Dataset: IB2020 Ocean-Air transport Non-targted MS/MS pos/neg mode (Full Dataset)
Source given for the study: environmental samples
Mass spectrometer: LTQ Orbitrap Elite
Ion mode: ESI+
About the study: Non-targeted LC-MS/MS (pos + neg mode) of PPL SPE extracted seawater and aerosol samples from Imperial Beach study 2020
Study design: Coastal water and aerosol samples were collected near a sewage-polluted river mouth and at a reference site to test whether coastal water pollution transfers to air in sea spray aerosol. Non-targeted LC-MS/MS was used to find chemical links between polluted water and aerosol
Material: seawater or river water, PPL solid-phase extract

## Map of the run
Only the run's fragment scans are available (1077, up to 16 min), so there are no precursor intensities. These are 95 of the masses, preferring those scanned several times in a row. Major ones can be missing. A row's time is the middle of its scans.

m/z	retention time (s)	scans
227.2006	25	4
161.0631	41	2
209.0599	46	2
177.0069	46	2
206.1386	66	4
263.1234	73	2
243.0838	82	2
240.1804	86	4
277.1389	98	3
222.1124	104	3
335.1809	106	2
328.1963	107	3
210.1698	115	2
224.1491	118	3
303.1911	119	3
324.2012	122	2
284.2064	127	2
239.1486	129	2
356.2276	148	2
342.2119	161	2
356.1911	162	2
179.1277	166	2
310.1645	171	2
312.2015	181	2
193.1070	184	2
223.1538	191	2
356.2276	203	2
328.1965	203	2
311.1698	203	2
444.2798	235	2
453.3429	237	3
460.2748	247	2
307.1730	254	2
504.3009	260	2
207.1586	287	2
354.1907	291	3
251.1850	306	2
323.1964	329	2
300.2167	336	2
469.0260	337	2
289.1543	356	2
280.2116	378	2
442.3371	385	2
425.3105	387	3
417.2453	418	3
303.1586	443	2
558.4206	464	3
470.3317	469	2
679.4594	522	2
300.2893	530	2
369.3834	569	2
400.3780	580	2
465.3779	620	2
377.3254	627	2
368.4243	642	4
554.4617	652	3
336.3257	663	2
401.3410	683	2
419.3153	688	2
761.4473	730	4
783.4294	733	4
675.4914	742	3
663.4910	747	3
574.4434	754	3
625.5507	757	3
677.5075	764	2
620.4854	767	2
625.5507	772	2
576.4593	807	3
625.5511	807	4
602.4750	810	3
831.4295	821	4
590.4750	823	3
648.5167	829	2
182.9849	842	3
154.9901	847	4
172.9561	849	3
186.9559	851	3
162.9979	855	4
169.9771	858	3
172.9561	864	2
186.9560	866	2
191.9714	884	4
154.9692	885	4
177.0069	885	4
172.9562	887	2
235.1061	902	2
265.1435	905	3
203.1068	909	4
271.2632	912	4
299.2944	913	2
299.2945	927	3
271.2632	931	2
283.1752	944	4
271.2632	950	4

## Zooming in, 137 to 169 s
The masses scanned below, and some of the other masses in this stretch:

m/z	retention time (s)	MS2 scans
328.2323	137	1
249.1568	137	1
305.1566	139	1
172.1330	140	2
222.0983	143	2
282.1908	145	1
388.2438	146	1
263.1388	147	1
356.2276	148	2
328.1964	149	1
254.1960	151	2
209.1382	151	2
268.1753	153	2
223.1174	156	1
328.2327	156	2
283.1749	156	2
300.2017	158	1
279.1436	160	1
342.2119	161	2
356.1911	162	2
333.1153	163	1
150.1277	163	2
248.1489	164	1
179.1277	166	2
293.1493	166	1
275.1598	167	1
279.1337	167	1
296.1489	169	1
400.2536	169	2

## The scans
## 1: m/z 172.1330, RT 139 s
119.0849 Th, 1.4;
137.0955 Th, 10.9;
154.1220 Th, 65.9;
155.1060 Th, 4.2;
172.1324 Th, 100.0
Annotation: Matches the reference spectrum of gabapentin. Formula C9H17NO2, ion [M+H]+, structure NCC1(CC(=O)O)CCCCC1.
Fragment ions: 119.0849 C9H11+; 137.0955 C9H13O+; 154.1220 C9H16NO+; 155.1060 C9H15O2+; 172.1324 precursor

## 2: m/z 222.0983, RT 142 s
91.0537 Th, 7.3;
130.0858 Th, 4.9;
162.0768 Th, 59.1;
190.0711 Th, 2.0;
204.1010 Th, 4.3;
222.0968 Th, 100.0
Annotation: Ion formula probably C9H12N5O2+. Likely class: Carboxylic acids and derivatives.
Fragment ions: 162.0768 C7H8N5+; 222.0968 precursor

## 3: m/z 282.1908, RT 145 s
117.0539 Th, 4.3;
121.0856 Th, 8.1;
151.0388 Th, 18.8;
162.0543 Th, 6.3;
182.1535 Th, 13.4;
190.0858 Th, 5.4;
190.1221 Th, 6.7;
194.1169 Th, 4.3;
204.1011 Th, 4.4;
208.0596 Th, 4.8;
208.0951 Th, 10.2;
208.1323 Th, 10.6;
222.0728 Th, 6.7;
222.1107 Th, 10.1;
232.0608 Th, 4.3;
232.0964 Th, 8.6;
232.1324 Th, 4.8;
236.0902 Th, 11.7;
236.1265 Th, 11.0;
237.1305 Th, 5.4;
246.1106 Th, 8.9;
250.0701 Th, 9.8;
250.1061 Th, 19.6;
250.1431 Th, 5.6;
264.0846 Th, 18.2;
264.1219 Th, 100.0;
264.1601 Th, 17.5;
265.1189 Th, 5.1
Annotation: Ion formula probably C12H28NO6+. This ion alone may not settle the call.

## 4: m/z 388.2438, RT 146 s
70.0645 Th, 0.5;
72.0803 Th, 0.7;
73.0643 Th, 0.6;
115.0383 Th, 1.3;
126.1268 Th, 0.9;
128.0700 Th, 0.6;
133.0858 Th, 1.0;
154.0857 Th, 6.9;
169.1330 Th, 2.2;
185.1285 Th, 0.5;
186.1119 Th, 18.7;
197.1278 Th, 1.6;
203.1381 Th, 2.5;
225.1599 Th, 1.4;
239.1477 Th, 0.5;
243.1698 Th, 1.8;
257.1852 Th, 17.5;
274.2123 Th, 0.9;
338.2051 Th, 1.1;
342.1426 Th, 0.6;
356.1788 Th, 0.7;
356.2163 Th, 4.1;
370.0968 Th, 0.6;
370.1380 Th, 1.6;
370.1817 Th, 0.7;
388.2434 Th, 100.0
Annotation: Composition C18H34N3O6+; not identified further.
Fragment ions: 115.0383 C5H7O3+; 126.1268 C8H16N+; 133.0858 C6H13O3+; 154.0857 C8H12NO2+; 169.1330 C9H17N2O+; 186.1119 C9H16NO3+; 197.1278 C10H17N2O2+; 203.1381 C9H19N2O3+; 243.1698 C12H23N2O3+; 257.1852 C13H25N2O3+; 338.2051 C17H28N3O4+; 356.2163 C17H30N3O5+; 388.2434 precursor

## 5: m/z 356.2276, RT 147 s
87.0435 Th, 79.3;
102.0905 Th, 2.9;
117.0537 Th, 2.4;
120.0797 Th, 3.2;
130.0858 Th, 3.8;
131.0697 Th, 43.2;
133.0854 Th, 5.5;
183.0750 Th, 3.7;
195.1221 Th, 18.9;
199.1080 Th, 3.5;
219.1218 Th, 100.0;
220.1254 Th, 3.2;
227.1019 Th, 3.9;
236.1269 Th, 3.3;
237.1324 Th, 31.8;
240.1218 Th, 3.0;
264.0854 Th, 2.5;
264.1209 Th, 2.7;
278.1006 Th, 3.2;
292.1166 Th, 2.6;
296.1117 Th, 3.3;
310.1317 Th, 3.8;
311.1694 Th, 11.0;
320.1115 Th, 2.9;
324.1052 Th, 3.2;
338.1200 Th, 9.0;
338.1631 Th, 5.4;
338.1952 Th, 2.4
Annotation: C15H34NO8+; most likely C15H30O8 as [M+NH4]+. No structure assigned.
Fragment ions: 87.0435 C4H7O2+; 131.0697 C6H11O3+; 133.0854 C6H13O3+; 195.1221 C8H19O5+; 237.1324 C10H21O6+; 311.1694 C13H27O8+
Ranked candidates for C15H30O8 [M+NH4]+: COCCOCCOCCOCCOCCOCCC(=O)OC, p=0.16; something else, p=0.84

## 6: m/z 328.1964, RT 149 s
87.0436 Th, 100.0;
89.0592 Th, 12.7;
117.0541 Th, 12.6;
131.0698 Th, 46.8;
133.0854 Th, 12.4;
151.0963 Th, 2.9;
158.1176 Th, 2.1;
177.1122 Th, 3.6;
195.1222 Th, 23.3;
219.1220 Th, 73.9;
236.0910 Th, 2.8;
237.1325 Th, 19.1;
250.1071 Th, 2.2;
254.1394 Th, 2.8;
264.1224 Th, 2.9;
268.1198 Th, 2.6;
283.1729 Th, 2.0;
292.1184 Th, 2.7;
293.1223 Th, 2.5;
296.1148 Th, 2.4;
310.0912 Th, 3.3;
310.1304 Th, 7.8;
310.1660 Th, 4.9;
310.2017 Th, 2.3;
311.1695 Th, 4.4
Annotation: C13H30NO8+; most likely C13H26O8 as [M+NH4]+. No structure assigned.
Fragment ions: 87.0436 C4H7O2+; 89.0592 C4H9O2+; 117.0541 C5H9O3+; 131.0698 C6H11O3+; 133.0854 C6H13O3+; 195.1222 C8H19O5+; 219.1220 C10H19O5+; 237.1325 C10H21O6+; 311.1695 C13H27O8+

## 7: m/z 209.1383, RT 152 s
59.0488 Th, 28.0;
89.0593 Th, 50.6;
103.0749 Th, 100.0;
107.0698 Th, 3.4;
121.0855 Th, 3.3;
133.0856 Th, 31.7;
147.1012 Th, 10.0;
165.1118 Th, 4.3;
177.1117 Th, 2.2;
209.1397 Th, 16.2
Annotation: Composition C9H21O5+; not identified further. Likely class: Organooxygen compounds.
Fragment ions: 59.0488 C3H7O+; 89.0593 C4H9O2+; 103.0749 C5H11O2+; 133.0856 C6H13O3+; 147.1012 C7H15O3+; 165.1118 C7H17O4+; 209.1397 precursor

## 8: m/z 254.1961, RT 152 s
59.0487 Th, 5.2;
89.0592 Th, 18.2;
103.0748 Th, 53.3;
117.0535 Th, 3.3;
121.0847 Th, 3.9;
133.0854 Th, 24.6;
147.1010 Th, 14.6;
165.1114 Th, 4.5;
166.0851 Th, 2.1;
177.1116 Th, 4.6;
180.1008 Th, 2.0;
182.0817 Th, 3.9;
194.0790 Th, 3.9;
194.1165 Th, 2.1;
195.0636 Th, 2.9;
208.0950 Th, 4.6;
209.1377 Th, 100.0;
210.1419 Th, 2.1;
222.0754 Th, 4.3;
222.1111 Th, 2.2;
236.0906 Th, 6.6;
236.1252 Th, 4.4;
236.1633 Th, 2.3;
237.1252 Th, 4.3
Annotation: C11H28NO5+; most likely C11H24O5 as [M+NH4]+. No structure assigned. Likely class: Organooxygen compounds.
Fragment ions: 59.0487 C3H7O+; 89.0592 C4H9O2+; 103.0748 C5H11O2+; 133.0854 C6H13O3+; 165.1114 C7H17O4+; 177.1116 C8H17O4+; 209.1377 C9H21O5+
Ranked candidates for C11H24O5 [M+NH4]+: 1-[2-[2-(2-ethoxyethoxy)ethoxy]ethoxy]-2-methoxyethane, CCOCCOCCOCCOCCOC, p=0.21; something else, p=0.79

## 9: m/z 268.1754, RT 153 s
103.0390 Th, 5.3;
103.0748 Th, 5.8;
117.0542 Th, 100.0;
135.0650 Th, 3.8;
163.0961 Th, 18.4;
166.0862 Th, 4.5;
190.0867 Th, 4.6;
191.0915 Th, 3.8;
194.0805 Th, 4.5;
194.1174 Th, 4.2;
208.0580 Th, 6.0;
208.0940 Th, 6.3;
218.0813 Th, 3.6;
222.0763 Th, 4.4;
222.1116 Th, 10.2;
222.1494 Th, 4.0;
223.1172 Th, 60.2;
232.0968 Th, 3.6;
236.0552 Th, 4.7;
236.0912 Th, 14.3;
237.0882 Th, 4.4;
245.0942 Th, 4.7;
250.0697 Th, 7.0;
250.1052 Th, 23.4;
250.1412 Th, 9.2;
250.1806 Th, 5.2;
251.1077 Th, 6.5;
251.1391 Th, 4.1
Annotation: C11H26NO6+; most likely C11H22O6 as [M+NH4]+. No structure assigned.
Fragment ions: 103.0390 C4H7O3+; 103.0748 C5H11O2+; 117.0542 C5H9O3+; 163.0961 C7H15O4+; 166.0862 C9H12NO2+; 223.1172 C9H19O6+
Ranked candidates for C11H22O6 [M+NH4]+: methyl 2-[2-[2-(2-ethoxyethoxy)ethoxy]ethoxy]acetate, CCOCCOCCOCCOCC(=O)OC, p=0.11; something else, p=0.89

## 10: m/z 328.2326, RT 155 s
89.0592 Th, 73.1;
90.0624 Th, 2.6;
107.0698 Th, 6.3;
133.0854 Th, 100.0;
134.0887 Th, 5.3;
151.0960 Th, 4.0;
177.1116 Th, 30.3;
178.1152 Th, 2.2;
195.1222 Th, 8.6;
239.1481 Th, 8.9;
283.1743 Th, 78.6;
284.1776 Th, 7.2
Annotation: [M+NH4]+ of C14H30O7; best candidate, uncertain: CCOCCOCCOCCOCCOCCOCCO. Likely class: Organooxygen compounds.
Fragment ions: 89.0592 C4H9O2+; 107.0698 C4H11O3+; 133.0854 C6H13O3+; 177.1116 C8H17O4+; 195.1222 C8H19O5+; 239.1481 C10H23O6+; 283.1743 C12H27O7+
Ranked candidates for C14H30O7 [M+NH4]+: CCOCCOCCOCCOCCOCCOCCO, p=0.63; something else, p=0.37

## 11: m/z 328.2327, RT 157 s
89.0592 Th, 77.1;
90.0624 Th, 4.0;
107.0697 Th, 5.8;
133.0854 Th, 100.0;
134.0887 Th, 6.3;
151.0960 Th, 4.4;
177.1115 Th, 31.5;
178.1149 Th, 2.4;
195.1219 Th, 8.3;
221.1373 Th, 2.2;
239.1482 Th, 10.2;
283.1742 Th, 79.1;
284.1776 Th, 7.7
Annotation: [M+NH4]+ of C14H30O7; best candidate, uncertain: CCOCCOCCOCCOCCOCCOCCO. Likely class: Organooxygen compounds.
Fragment ions: 89.0592 C4H9O2+; 107.0697 C4H11O3+; 133.0854 C6H13O3+; 151.0960 C6H15O4+; 177.1115 C8H17O4+; 195.1219 C8H19O5+; 239.1482 C10H23O6+; 283.1742 C12H27O7+
Ranked candidates for C14H30O7 [M+NH4]+: CCOCCOCCOCCOCCOCCOCCO, p=0.62; something else, p=0.38

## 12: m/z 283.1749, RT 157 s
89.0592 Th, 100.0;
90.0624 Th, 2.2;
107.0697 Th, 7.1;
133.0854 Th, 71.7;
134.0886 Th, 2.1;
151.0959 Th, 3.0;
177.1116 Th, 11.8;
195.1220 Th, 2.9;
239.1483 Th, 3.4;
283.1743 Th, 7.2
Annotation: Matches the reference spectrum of Hexaethylene glycol. Formula C12H26O7, ion [M+H]+, structure OCCOCCOCCOCCOCCOCCO. Regioisomers cannot be ruled out by MS2.
Fragment ions: 89.0592 C4H9O2+; 133.0854 C6H13O3+; 151.0959 C6H15O4+; 177.1116 C8H17O4+; 195.1220 C8H19O5+; 239.1483 C10H23O6+; 283.1743 precursor

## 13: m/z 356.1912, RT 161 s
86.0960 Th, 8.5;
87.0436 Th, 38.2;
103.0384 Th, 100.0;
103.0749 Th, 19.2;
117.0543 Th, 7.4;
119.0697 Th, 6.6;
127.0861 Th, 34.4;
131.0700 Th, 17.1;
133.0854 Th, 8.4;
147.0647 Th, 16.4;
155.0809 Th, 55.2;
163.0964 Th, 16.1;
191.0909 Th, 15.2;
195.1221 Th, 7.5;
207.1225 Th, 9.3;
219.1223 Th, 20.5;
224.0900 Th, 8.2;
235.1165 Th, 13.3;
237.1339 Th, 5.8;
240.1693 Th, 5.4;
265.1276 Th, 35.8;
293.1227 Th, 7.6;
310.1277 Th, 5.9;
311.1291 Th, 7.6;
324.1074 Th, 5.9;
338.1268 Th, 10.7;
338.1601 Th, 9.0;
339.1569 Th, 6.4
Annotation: C14H30NO9+; most likely C14H26O9 as [M+NH4]+. No structure assigned. This scan alone may not settle the call.
Fragment ions: 87.0436 C4H7O2+; 103.0384 C4H7O3+; 103.0749 C5H11O2+; 117.0543 C5H9O3+; 119.0697 C5H11O3+; 131.0700 C6H11O3+; 133.0854 C6H13O3+; 147.0647 C6H11O4+; 163.0964 C7H15O4+; 191.0909 C8H15O5+; 195.1221 C8H19O5+; 207.1225 C9H19O5+; 219.1223 C10H19O5+; 224.0900 C11H14NO4+; 235.1165 C10H19O6+; 265.1276 C11H21O7+; 293.1227 C12H21O8+
Ranked candidates for C14H26O9 [M+NH4]+: CCOC(=O)COCCOCCOCCOCCOCC(=O)O, p=0.15; something else, p=0.85

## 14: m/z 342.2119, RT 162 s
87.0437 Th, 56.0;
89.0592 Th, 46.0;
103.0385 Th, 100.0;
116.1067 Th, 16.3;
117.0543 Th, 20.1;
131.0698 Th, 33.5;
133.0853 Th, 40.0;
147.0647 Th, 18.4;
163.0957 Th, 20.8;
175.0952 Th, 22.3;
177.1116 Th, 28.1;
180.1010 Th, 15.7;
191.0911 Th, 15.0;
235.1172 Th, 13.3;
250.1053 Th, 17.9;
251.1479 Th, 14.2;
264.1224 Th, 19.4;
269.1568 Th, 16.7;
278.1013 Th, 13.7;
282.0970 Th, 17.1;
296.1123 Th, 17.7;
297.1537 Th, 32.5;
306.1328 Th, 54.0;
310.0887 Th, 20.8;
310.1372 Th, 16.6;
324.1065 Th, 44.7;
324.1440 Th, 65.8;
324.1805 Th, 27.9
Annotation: Ion formula probably C14H32NO8+.
Fragment ions: 87.0437 C4H7O2+; 89.0592 C4H9O2+; 103.0385 C4H7O3+; 116.1067 C6H14NO+; 117.0543 C5H9O3+; 131.0698 C6H11O3+; 133.0853 C6H13O3+; 147.0647 C6H11O4+; 163.0957 C7H15O4+; 175.0952 C8H15O4+; 177.1116 C8H17O4+; 180.1010 C10H14NO2+; 251.1479 C11H23O6+; 297.1537 C12H25O8+

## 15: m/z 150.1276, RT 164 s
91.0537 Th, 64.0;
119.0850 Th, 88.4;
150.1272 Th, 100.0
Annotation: Composition C10H16N+; not identified further. Likely class: Benzene and substituted derivatives.
Fragment ions: 91.0537 C7H7+; 119.0850 C9H11+; 150.1272 precursor

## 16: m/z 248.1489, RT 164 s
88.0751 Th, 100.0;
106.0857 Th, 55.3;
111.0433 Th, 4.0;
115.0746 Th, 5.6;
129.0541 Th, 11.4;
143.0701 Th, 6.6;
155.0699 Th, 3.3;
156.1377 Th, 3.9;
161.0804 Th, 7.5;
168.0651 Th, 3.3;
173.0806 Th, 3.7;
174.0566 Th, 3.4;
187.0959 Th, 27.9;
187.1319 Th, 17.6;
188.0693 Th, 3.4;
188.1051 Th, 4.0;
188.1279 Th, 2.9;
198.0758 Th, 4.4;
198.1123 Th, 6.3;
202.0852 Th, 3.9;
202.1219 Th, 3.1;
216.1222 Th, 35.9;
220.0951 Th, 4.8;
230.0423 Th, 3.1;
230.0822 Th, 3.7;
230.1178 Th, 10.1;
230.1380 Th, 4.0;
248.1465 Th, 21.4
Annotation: C11H22NO5+; most likely C11H21NO5 as [M+H]+. No structure assigned.
Fragment ions: 88.0751 C4H10NO+; 106.0857 C4H12NO2+; 115.0746 C6H11O2+; 129.0541 C6H9O3+; 143.0701 C7H11O3+; 161.0804 C7H13O4+; 187.0959 C9H15O4+; 187.1319 C10H19O3+; 198.1123 C10H16NO3+; 216.1222 C10H18NO4+; 230.1380 C11H20NO4+; 248.1465 precursor
Ranked candidates for C11H21NO5 [M+H]+: 7-[bis(2-hydroxyethyl)amino]-7-oxoheptanoic acid, O=C(O)CCCCCC(=O)N(CCO)CCO, p=0.08; O=C(O)CCCCCC(=O)OCCNCCO (in silico), p=0.06; something else, p=0.86

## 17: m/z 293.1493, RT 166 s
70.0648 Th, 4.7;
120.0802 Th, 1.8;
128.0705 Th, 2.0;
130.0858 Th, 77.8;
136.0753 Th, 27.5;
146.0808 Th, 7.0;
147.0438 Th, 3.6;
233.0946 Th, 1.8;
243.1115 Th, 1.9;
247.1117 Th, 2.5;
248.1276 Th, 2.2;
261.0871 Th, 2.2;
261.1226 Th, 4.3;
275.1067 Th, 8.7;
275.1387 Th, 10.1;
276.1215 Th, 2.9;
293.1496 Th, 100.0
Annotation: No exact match. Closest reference: tyrosyl-proline, NC(Cc1ccc(O)cc1)C(=O)N1CCCC1C(=O)O ([M+H]+ 279.1339), shifted by +14.0157 (+CH2). That gives C15H20N2O4 ([M+H]+). The link is tentative.
Fragment ions: 70.0648 C4H8N+; 120.0802 C8H10N+; 128.0705 C6H10NO2+; 130.0858 C6H12NO2+; 136.0753 C8H10NO+; 146.0808 C6H12NO3+; 147.0438 C9H7O2+; 248.1276 C14H18NO3+; 276.1215 C15H18NO4+; 293.1496 precursor

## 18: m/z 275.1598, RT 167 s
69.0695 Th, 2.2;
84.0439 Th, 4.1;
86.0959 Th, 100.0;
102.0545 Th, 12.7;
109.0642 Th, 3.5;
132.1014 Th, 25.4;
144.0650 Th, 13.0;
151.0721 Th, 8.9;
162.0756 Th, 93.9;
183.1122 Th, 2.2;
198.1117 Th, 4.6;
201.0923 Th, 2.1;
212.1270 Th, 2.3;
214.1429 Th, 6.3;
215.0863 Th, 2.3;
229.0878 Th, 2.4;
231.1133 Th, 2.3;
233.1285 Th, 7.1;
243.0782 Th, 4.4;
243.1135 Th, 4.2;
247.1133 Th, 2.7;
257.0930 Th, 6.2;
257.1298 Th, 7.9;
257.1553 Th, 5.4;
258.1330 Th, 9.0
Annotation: C12H23N2O5+; most likely C12H22N2O5 as [M+H]+. No structure assigned. Likely class: Carboxylic acids and derivatives. This scan alone may not settle the call.
Fragment ions: 84.0439 C4H6NO+; 86.0959 C5H12N+; 102.0545 C4H8NO2+; 132.1014 C6H14NO2+; 144.0650 C6H10NO3+; 162.0756 C6H12NO4+; 198.1117 C10H16NO3+; 214.1429 C11H20NO3+; 258.1330 C12H20NO5+

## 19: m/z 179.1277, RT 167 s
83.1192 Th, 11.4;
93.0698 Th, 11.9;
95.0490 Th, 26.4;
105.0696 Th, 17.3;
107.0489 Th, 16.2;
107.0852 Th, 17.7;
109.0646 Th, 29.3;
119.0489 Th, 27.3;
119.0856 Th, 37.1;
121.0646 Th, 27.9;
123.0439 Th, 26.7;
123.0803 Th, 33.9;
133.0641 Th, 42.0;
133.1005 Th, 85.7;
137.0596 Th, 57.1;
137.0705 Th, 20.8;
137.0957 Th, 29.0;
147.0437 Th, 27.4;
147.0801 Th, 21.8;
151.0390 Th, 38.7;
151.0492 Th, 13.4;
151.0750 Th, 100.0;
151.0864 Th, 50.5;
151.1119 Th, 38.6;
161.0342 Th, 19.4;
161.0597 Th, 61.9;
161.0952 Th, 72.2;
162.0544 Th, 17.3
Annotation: Composition C8H19O4+; not identified further. This scan alone may not settle the call.

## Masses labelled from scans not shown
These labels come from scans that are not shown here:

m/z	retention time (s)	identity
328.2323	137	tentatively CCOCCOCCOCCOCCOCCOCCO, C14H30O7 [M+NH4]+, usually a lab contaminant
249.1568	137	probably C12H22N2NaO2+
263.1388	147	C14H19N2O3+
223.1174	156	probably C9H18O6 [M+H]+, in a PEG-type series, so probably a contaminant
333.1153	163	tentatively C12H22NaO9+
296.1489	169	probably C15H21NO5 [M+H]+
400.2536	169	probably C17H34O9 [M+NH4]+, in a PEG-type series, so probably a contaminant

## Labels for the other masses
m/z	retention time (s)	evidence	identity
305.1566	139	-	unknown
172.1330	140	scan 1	putatively gabapentin, C9H17NO2 [M+H]+
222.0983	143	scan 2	tentatively C9H12N5O2+
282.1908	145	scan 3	tentatively C12H28NO6+
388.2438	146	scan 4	C18H34N3O6+
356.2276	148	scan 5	probably C15H30O8 [M+NH4]+, in a PEG-type series, so probably a contaminant
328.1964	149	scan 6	probably C13H26O8 [M+NH4]+, in a PEG-type series, so probably a contaminant
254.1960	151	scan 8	probably C11H24O5 [M+NH4]+
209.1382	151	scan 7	C9H21O5+
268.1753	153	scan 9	probably C11H22O6 [M+NH4]+, in a PEG-type series, so probably a contaminant
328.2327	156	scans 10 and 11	tentatively CCOCCOCCOCCOCCOCCOCCO, C14H30O7 [M+NH4]+, usually a lab contaminant
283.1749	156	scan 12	putatively Hexaethylene glycol, C12H26O7 [M+H]+, usually a lab contaminant
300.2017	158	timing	probably [M+NH4]+ of the molecule that gives 283.1749 (putatively Hexaethylene glycol), usually a lab contaminant
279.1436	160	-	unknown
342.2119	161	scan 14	tentatively C14H32NO8+
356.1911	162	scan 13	probably C14H26O9 [M+NH4]+
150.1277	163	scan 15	C10H16N+
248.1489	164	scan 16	probably C11H21NO5 [M+H]+
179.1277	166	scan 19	probably C8H19O4+
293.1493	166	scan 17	probably C15H20N2O4 [M+H]+
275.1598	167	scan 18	probably C12H22N2O5 [M+H]+
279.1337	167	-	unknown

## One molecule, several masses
- At 156 s, 2 masses probably come from one molecule, putatively Hexaethylene glycol (C12H26O7), usually a lab contaminant: 283.1749 [M+H]+ and 300.2017 [M+NH4]+.